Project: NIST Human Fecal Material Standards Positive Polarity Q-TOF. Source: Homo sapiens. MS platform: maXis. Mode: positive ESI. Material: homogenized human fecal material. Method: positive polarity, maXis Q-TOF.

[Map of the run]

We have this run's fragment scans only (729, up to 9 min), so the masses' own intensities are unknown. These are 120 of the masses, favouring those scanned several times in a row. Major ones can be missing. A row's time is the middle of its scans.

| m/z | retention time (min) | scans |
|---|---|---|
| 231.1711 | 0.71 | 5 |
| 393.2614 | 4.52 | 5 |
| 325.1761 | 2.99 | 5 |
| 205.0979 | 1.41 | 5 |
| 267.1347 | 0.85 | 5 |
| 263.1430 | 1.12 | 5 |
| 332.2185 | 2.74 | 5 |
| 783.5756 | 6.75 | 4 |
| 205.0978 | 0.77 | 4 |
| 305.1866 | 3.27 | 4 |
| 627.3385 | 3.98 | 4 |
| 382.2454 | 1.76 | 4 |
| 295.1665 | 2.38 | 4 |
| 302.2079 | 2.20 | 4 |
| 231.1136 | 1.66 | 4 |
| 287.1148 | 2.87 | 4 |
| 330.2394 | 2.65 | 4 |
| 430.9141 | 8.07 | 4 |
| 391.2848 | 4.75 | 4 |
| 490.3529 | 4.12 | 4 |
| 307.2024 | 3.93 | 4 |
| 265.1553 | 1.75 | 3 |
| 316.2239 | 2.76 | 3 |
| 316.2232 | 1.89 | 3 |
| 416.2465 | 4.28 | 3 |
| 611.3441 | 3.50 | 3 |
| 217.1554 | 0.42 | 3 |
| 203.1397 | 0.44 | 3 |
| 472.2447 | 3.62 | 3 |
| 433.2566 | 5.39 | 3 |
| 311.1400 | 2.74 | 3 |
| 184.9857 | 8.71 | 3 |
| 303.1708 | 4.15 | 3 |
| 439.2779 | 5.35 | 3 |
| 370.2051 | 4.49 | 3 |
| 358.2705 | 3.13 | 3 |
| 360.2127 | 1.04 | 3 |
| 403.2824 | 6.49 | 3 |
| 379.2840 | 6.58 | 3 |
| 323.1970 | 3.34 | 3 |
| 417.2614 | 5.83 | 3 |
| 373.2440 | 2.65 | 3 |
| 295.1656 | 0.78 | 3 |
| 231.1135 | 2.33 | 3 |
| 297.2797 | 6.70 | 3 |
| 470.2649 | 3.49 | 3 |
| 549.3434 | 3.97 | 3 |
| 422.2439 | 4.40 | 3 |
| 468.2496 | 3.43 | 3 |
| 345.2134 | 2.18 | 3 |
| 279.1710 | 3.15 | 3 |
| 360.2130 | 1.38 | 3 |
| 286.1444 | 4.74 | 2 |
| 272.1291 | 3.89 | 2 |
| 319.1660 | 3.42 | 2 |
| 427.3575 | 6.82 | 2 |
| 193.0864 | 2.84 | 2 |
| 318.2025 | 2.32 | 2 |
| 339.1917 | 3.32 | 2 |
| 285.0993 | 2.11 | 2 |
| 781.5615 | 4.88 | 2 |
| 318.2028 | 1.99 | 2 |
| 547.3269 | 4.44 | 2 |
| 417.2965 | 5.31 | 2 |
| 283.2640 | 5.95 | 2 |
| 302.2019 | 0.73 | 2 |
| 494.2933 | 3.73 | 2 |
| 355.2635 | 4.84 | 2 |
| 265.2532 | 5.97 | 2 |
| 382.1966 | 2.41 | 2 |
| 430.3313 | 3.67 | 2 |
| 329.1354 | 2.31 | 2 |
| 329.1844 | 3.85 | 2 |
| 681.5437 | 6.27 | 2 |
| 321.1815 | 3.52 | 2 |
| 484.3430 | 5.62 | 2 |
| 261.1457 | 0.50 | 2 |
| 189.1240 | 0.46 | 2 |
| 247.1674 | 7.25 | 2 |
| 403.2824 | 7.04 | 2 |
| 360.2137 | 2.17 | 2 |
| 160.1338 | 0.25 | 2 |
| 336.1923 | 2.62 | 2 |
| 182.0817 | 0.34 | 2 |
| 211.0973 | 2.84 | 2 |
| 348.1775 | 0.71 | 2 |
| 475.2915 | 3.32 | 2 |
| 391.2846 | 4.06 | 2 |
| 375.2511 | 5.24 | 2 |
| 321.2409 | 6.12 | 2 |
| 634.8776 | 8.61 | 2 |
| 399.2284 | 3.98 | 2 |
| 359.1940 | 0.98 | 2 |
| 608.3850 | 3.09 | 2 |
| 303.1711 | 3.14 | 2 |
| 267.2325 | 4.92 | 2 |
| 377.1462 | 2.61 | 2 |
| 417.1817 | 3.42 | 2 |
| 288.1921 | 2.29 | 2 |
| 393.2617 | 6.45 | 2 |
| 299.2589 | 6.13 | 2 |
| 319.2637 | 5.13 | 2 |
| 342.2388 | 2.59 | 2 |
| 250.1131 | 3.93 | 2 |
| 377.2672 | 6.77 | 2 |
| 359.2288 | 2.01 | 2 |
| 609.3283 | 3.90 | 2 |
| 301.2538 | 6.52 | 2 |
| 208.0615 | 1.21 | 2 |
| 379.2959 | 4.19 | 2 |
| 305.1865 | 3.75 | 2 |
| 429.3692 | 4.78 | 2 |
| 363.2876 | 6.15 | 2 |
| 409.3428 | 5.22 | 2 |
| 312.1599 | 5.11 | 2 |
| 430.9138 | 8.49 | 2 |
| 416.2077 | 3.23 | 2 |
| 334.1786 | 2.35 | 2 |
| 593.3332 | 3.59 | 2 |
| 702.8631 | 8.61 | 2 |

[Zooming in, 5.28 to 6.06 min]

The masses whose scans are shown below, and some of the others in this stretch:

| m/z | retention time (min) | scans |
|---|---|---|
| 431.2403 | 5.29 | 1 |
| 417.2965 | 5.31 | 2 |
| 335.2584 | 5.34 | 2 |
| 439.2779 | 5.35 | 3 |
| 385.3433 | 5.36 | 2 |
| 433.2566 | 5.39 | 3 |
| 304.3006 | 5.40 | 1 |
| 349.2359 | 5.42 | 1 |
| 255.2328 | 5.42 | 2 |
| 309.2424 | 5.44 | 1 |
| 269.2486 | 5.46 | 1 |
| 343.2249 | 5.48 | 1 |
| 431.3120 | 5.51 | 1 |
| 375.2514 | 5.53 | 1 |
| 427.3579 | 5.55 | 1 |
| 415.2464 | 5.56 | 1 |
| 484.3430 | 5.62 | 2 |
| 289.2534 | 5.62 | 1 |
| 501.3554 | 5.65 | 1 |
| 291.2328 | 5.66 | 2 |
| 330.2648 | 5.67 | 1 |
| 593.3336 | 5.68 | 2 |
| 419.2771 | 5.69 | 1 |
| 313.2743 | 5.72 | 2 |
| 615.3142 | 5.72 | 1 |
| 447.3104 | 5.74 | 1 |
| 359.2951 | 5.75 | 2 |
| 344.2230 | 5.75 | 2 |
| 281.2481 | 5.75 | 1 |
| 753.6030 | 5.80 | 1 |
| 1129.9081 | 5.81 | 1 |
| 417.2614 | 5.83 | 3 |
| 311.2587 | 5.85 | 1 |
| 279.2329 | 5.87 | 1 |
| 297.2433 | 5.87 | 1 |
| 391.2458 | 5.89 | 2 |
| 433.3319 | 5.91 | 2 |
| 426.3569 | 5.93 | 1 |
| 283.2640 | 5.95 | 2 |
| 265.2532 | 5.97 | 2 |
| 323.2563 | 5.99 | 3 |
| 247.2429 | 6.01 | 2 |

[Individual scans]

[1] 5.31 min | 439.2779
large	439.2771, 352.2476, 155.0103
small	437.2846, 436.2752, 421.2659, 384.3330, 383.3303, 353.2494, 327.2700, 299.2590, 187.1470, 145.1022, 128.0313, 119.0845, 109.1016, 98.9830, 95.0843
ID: Likely formula C21H40N2O6 ([M+Na]+, ion C21H40N2NaO6+).
Assigned peaks:
  109.1016 = C8H13+
  119.0845 = C9H11+
  128.0313 = C3H7NNaO3+
  187.1470 = C14H19+
  299.2590 = C18H35O3+
  421.2659 = C21H38N2NaO5+ loss of H2O
  439.2771 = precursor

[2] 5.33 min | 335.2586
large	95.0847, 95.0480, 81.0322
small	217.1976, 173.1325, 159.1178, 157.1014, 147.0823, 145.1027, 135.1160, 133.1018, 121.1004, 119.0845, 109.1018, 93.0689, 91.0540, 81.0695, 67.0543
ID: Likely formula C21H34O3 ([M+H]+, ion C21H35O3+).

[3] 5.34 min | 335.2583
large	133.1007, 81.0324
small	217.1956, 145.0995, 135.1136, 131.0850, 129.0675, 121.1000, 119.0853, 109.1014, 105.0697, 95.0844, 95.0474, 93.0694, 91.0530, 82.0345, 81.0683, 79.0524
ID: Likely formula C21H34O3 ([M+H]+, ion C21H35O3+).
Assigned peaks:
  81.0324 = C5H5O+
  93.0694 = C7H9+
  95.0844 = C7H11+
  105.0697 = C8H9+
  109.1014 = C8H13+
  119.0853 = C9H11+
  121.1000 = C9H13+
  131.0850 = C10H11+
  133.1007 = C10H13+
  217.1956 = C16H25+

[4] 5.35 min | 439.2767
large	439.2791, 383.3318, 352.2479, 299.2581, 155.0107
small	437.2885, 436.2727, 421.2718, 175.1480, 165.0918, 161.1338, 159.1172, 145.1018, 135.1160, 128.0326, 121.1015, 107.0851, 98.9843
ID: Likely formula C21H40N2O6 ([M+Na]+, ion C21H40N2NaO6+).
Assigned peaks:
  107.0851 = C8H11+
  121.1015 = C9H13+
  128.0326 = C3H7NNaO3+
  135.1160 = C10H15+
  145.1018 = C11H13+
  159.1172 = C12H15+
  165.0918 = C10H13O2+
  175.1480 = C13H19+
  299.2581 = C18H35O3+
  439.2791 = precursor

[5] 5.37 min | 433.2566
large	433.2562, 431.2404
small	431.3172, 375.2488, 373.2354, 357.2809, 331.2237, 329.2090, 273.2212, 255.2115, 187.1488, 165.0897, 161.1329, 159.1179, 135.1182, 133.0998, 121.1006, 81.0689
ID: Likely formula C23H38O6 ([M+Na]+, ion C23H38NaO6+).
Assigned peaks:
  81.0689 = C6H9+
  121.1006 = C9H13+
  161.1329 = C12H17+
  187.1488 = C14H19+
  255.2115 = C19H27+
  273.2212 = C19H29O+
  331.2237 = C19H32NaO3+
  373.2354 = C21H34NaO4+ loss of C2H4O2
  375.2488 = C21H36NaO4+ loss of C2H2O2
  433.2562 = precursor

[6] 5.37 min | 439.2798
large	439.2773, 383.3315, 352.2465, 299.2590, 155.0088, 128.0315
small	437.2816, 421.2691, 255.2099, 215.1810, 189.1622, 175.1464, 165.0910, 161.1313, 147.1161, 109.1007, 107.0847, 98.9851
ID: Best ion formula, uncertain: C21H40N2NaO6+. This scan alone may not settle the call.
Assigned peaks:
  107.0847 = C8H11+
  109.1007 = C8H13+
  128.0315 = C3H7NNaO3+
  147.1161 = C11H15+
  155.0088 = C5H3N2O4+
  161.1313 = C12H17+
  165.0910 = C10H13O2+
  255.2099 = C19H27+
  299.2590 = C18H35O3+
  421.2691 = C21H38N2NaO5+ loss of H2O
  439.2773 = precursor

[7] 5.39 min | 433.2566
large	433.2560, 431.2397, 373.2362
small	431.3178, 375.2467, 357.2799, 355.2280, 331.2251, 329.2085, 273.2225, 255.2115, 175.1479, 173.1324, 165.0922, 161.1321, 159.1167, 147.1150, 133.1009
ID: Likely formula C23H38O6 ([M+Na]+, ion C23H38NaO6+).
Assigned peaks:
  133.1009 = C10H13+
  159.1167 = C12H15+
  161.1321 = C12H17+
  173.1324 = C13H17+
  175.1479 = C13H19+
  255.2115 = C19H27+
  273.2225 = C19H29O+
  329.2085 = C19H30NaO3+
  355.2280 = C23H31O3+
  433.2560 = precursor

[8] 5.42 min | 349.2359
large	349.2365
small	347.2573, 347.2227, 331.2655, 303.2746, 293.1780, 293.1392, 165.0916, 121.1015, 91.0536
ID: Best ion formula, uncertain: C21H33O4+. This scan alone may not settle the call.

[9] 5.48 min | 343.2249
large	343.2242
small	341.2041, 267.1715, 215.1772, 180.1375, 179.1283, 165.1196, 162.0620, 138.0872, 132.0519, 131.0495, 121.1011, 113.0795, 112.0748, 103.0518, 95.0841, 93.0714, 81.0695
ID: Best ion formula, uncertain: C22H31O3+. This scan alone may not settle the call.

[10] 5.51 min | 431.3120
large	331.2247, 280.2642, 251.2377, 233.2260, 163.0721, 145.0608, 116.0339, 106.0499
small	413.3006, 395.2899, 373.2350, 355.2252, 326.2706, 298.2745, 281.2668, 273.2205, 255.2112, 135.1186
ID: Tentatively N-3-hydroxy-13-methyl-hexadecanoyl glycyl-serine, CC(C)CCCCCCCCCCCC(O)CC(=O)NCC(=O)NC(CO)C(=O)O or a related isomer (C22H42N2O6, [M+H]+).
Assigned peaks:
  106.0499 = C3H8NO3+
  116.0339 = C4H6NO3+
  145.0608 = C5H9N2O3+
  163.0721 = C5H11N2O4+
  233.2260 = C17H29+
  251.2377 = C17H31O+
  255.2112 = C19H27+
  273.2205 = C19H29O+
  280.2642 = C18H34NO+
  298.2745 = C18H36NO2+
  326.2706 = C19H36NO3+
  373.2350 = C18H33N2O6+ loss of C4H10
  395.2899 = C22H39N2O4+ loss of 2 H2O
  413.3006 = C22H41N2O5+ loss of H2O

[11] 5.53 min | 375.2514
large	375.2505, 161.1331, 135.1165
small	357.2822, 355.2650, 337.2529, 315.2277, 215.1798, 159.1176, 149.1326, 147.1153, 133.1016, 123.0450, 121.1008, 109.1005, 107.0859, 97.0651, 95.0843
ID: Best ion formula, uncertain: C23H35O4+.
Assigned peaks:
  97.0651 = C6H9O+
  107.0859 = C8H11+
  109.1005 = C8H13+
  121.1008 = C9H13+
  123.0450 = C7H7O2+
  133.1016 = C10H13+
  135.1165 = C10H15+
  149.1326 = C11H17+
  159.1176 = C12H15+
  161.1331 = C12H17+
  215.1798 = C16H23+
  375.2505 = precursor

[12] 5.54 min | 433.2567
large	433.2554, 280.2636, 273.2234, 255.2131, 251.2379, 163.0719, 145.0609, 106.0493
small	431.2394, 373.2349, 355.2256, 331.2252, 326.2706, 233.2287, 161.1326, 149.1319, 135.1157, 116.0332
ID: Best ion formula, uncertain: C25H37O6+. This scan alone may not settle the call.

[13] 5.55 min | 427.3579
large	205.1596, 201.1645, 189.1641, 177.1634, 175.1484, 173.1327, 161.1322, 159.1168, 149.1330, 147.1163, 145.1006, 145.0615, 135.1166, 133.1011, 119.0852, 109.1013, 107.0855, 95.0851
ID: Composition C29H47O2+; not identified further.
Assigned peaks:
  95.0851 = C7H11+
  107.0855 = C8H11+
  109.1013 = C8H13+
  119.0852 = C9H11+
  133.1011 = C10H13+
  135.1166 = C10H15+
  145.1006 = C11H13+
  147.1163 = C11H15+
  149.1330 = C11H17+
  159.1168 = C12H15+
  161.1322 = C12H17+
  173.1327 = C13H17+
  175.1484 = C13H19+
  177.1634 = C13H21+
  189.1641 = C14H21+
  201.1645 = C15H21+
  205.1596 = C14H21O+

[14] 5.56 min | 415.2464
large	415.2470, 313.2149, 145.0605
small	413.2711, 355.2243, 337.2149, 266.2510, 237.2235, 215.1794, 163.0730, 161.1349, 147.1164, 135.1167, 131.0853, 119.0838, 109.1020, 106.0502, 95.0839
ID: Likely formula C23H36O5 ([M+Na]+, ion C23H36NaO5+). This scan alone may not settle the call.
Assigned peaks:
  109.1020 = C8H13+
  131.0853 = C10H11+
  135.1167 = C10H15+
  147.1164 = C11H15+
  163.0730 = C8H12NaO2+
  215.1794 = C16H23+
  355.2243 = C21H32NaO3+ loss of C2H4O2
  415.2470 = precursor

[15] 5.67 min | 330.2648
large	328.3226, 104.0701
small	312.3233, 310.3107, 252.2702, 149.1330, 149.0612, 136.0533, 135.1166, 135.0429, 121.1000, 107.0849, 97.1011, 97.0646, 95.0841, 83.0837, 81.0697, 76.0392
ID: Best ion formula, uncertain: C18H36NO4+. This spectrum alone may not be enough to confirm it. Much of the strong signal is not assigned to this ion.

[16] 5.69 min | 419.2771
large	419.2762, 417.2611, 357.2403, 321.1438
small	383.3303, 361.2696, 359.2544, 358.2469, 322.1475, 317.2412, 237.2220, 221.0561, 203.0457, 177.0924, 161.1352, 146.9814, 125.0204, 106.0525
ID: Best ion formula, uncertain: C23H40NaO5+. This scan alone may not settle the call.

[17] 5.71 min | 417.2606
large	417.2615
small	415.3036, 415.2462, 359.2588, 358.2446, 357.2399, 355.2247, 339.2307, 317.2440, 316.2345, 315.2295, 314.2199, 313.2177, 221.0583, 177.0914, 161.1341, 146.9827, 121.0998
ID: Likely formula C23H38O5 ([M+Na]+, ion C23H38NaO5+). This scan alone may not settle the call.
Assigned peaks:
  177.0914 = C11H13O2+
  313.2177 = C21H29O2+
  317.2440 = C19H34NaO2+
  357.2399 = C21H34NaO3+ loss of C2H4O2
  359.2588 = C23H35O3+
  417.2615 = precursor

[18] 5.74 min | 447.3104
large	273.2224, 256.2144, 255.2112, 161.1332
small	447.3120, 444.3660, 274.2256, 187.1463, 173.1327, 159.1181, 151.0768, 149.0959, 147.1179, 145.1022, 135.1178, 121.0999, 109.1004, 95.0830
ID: Likely formula C27H42O5 ([M+H]+, ion C27H43O5+). This scan alone may not settle the call.
Assigned peaks:
  109.1004 = C8H13+
  149.0959 = C10H13O+
  161.1332 = C12H17+
  173.1327 = C13H17+
  255.2112 = C19H27+
  273.2224 = C19H29O+
  447.3120 = precursor
Structure candidates for C27H42O5 [M+H]+, most likely first:
  CC1COC2(OC3CC4C5CCC6CC(O)CCC6(C)C5CCC4(C)C3C2C)C(O)C1=O: 0.09
  CC1C2C(CC3C4CCC5CC(O)CCC5(C)C4CCC32C)OC12CCC(C(=O)O)CO2 (in silico): 0.06
  other: 0.85

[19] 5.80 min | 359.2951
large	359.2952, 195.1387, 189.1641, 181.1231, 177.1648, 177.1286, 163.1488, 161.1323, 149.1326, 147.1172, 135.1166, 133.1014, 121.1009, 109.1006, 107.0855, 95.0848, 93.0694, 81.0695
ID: Composition C24H39O2+; not identified further. Likely class: Steroids and steroid derivatives.
Assigned peaks:
  81.0695 = C6H9+
  93.0694 = C7H9+
  95.0848 = C7H11+
  107.0855 = C8H11+
  109.1006 = C8H13+
  121.1009 = C9H13+
  133.1014 = C10H13+
  135.1166 = C10H15+
  147.1172 = C11H15+
  149.1326 = C11H17+
  161.1323 = C12H17+
  163.1488 = C12H19+
  177.1648 = C13H21+
  181.1231 = C11H17O2+
  189.1641 = C14H21+
  195.1387 = C12H19O2+
  359.2952 = precursor

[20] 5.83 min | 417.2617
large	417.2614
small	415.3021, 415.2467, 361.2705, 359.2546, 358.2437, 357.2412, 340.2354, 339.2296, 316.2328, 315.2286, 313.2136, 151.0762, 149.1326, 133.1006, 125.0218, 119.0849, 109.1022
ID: Likely formula C23H38O5 ([M+Na]+, ion C23H38NaO5+).
Assigned peaks:
  109.1022 = C8H13+
  119.0849 = C9H11+
  125.0218 = C4H6NaO3+
  133.1006 = C10H13+
  149.1326 = C11H17+
  151.0762 = C9H11O2+
  313.2136 = C19H30NaO2+
  315.2286 = C19H32NaO2+
  340.2354 = C21H33NaO2+•
  359.2546 = C21H36NaO3+ loss of C2H2O2
  361.2705 = C21H38NaO3+ loss of C2O2
  417.2614 = precursor

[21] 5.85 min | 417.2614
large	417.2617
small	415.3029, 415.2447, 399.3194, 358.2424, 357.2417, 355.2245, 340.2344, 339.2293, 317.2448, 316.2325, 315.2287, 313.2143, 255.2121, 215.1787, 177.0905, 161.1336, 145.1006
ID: Best ion formula, uncertain: C25H37O5+. This scan alone may not settle the call.

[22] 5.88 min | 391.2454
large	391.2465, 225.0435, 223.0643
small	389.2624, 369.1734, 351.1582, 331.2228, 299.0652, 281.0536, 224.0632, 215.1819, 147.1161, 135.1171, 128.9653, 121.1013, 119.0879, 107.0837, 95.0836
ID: Precursor loses C2H4O2 to 331.2228. By mass alone: 147.1161 C11H15+, 135.1171 C10H15+, 121.1013 C9H13+. No confident formula. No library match.

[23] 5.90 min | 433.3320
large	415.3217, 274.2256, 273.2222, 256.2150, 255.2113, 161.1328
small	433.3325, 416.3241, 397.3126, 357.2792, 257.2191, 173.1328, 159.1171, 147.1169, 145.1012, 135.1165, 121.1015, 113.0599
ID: Composition C27H45O4+; not identified further.
Assigned peaks:
  145.1012 = C11H13+
  147.1169 = C11H15+
  159.1171 = C12H15+
  161.1328 = C12H17+
  173.1328 = C13H17+
  255.2113 = C19H27+
  273.2222 = C19H29O+
  357.2792 = C24H37O2+ loss of C3H8O2
  415.3217 = C27H43O3+ loss of H2O
  433.3325 = precursor

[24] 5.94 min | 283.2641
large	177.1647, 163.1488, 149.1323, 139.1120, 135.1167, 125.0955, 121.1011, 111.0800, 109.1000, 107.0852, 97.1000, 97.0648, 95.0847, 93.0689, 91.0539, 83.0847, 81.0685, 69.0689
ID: Composition C18H35O2+; not identified further.
Assigned peaks:
  69.0689 = C5H9+
  83.0847 = C6H11+
  91.0539 = C7H7+
  93.0689 = C7H9+
  95.0847 = C7H11+
  97.0648 = C6H9O+
  97.1000 = C7H13+
  107.0852 = C8H11+
  111.0800 = C7H11O+
  121.1011 = C9H13+
  125.0955 = C8H13O+
  135.1167 = C10H15+
  139.1120 = C9H15O+
  149.1323 = C11H17+

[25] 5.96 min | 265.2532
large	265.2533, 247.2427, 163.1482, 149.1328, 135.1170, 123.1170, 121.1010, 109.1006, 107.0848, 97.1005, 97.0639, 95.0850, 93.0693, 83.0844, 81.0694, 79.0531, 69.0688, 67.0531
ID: Composition C18H33O+; not identified further. Likely class: Fatty Acyls.
Assigned peaks:
  69.0688 = C5H9+
  79.0531 = C6H7+
  81.0694 = C6H9+
  83.0844 = C6H11+
  93.0693 = C7H9+
  95.0850 = C7H11+
  97.0639 = C6H9O+
  97.1005 = C7H13+
  107.0848 = C8H11+
  109.1006 = C8H13+
  121.1010 = C9H13+
  123.1170 = C9H15+
  135.1170 = C10H15+
  149.1328 = C11H17+
  163.1482 = C12H19+
  247.2427 = C18H31+ loss of H2O
  265.2533 = precursor

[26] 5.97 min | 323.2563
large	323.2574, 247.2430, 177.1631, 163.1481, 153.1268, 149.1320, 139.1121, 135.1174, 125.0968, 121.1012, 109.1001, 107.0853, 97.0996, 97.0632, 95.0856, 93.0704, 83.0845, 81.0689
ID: Best ion formula, uncertain: C18H36NaO3+.
Assigned peaks:
  81.0689 = C6H9+
  83.0845 = C6H11+
  93.0704 = C7H9+
  95.0856 = C7H11+
  97.0632 = C4H10NaO+
  107.0853 = C8H11+
  109.1001 = C8H13+
  121.1012 = C9H13+
  125.0968 = C8H13O+
  135.1174 = C10H15+
  139.1121 = C9H15O+
  149.1320 = C11H17+
  153.1268 = C10H17O+
  163.1481 = C12H19+
  177.1631 = C13H21+
  247.2430 = C18H31+
  323.2574 = precursor
Structure candidates for C18H36O3 [M+Na]+, most likely first:
  18-hydroxyoctadecanoic acid, O=C(O)CCCCCCCCCCCCCCCCCO: 0.24
  10(S)-Hydroxyoctadecanoic acid, CCCCCCCCC(O)CCCCCCCCC(=O)O: 0.11
  9-hydroxy-octadecanoate, CCCCCCCCCC(O)CCCCCCCC(=O)O: 0.04
  11-Hydroxystearic acid, CCCCCCCC(O)CCCCCCCCCC(=O)O: 0.04
  other: 0.57

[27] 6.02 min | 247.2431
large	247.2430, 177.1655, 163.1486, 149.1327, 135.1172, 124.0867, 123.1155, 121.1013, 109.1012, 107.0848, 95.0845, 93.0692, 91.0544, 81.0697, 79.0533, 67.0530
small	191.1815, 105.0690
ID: Composition C18H31+; not identified further.
Assigned peaks:
  79.0533 = C6H7+
  81.0697 = C6H9+
  91.0544 = C7H7+
  93.0692 = C7H9+
  95.0845 = C7H11+
  105.0690 = C8H9+
  107.0848 = C8H11+
  109.1012 = C8H13+
  121.1013 = C9H13+
  135.1172 = C10H15+
  149.1327 = C11H17+ loss of C7H14
  163.1486 = C12H19+ loss of C6H12
  247.2430 = precursor

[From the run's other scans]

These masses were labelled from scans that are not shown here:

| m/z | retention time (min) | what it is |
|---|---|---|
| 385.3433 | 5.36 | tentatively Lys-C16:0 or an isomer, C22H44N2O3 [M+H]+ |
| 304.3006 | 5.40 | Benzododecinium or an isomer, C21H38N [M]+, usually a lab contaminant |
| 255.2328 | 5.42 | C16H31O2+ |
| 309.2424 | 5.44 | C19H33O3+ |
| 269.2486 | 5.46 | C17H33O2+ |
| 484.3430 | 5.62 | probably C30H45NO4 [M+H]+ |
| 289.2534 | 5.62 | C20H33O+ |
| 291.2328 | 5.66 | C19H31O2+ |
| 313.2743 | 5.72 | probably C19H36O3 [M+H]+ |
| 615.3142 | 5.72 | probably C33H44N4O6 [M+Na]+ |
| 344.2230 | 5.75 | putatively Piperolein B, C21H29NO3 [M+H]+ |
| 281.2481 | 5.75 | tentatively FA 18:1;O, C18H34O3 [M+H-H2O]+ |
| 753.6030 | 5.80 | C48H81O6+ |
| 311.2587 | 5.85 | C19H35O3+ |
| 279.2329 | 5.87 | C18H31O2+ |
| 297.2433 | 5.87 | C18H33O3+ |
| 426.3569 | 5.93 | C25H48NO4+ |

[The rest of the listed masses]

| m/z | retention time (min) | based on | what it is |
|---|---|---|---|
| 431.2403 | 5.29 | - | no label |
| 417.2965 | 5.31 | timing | probably [M+H]+ of the molecule that gives 439.2779 (C21H40N2O6) |
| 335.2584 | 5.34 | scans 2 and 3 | probably C21H34O3 [M+H]+ |
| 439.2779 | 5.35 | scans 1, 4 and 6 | probably C21H40N2O6 [M+Na]+ |
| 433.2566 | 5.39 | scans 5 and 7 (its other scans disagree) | probably C23H38O6 [M+Na]+ |
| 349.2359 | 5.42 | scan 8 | tentatively C21H33O4+ |
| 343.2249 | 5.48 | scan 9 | tentatively C22H31O3+ |
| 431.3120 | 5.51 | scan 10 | tentatively N-3-hydroxy-13-methyl-hexadecanoyl glycyl-serine or an isomer, C22H42N2O6 [M+H]+ |
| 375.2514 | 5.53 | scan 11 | tentatively C23H35O4+ |
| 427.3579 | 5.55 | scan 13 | C29H47O2+ |
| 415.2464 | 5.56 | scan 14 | probably C23H36O5 [M+Na]+ |
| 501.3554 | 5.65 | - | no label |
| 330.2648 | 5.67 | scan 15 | tentatively C18H36NO4+ (the spectrum may be mixed) |
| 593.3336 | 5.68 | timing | probably [M+H]+ of the molecule that gives 615.3142 (C33H44N4O6) |
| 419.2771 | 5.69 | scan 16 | tentatively C23H40NaO5+ |
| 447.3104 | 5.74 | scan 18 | probably C27H42O5 [M+H]+ |
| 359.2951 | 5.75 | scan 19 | C24H39O2+ |
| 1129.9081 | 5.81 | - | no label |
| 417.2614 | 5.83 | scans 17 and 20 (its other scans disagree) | probably C23H38O5 [M+Na]+ |
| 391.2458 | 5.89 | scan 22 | no label |
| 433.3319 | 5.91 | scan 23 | C27H45O4+ |
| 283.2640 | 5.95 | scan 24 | C18H35O2+ |
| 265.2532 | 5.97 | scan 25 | C18H33O+ |
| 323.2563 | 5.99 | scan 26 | tentatively C18H36NaO3+ |
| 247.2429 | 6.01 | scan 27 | C18H31+ |

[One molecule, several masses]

- At 5.35 min, 2 masses probably come from one molecule, C21H40N2O6: 439.2779 [M+Na]+ and 417.2965 [M+H]+.
- At 5.72 min, 2 masses probably come from one molecule, C33H44N4O6: 615.3142 [M+Na]+ and 593.3336 [M+H]+.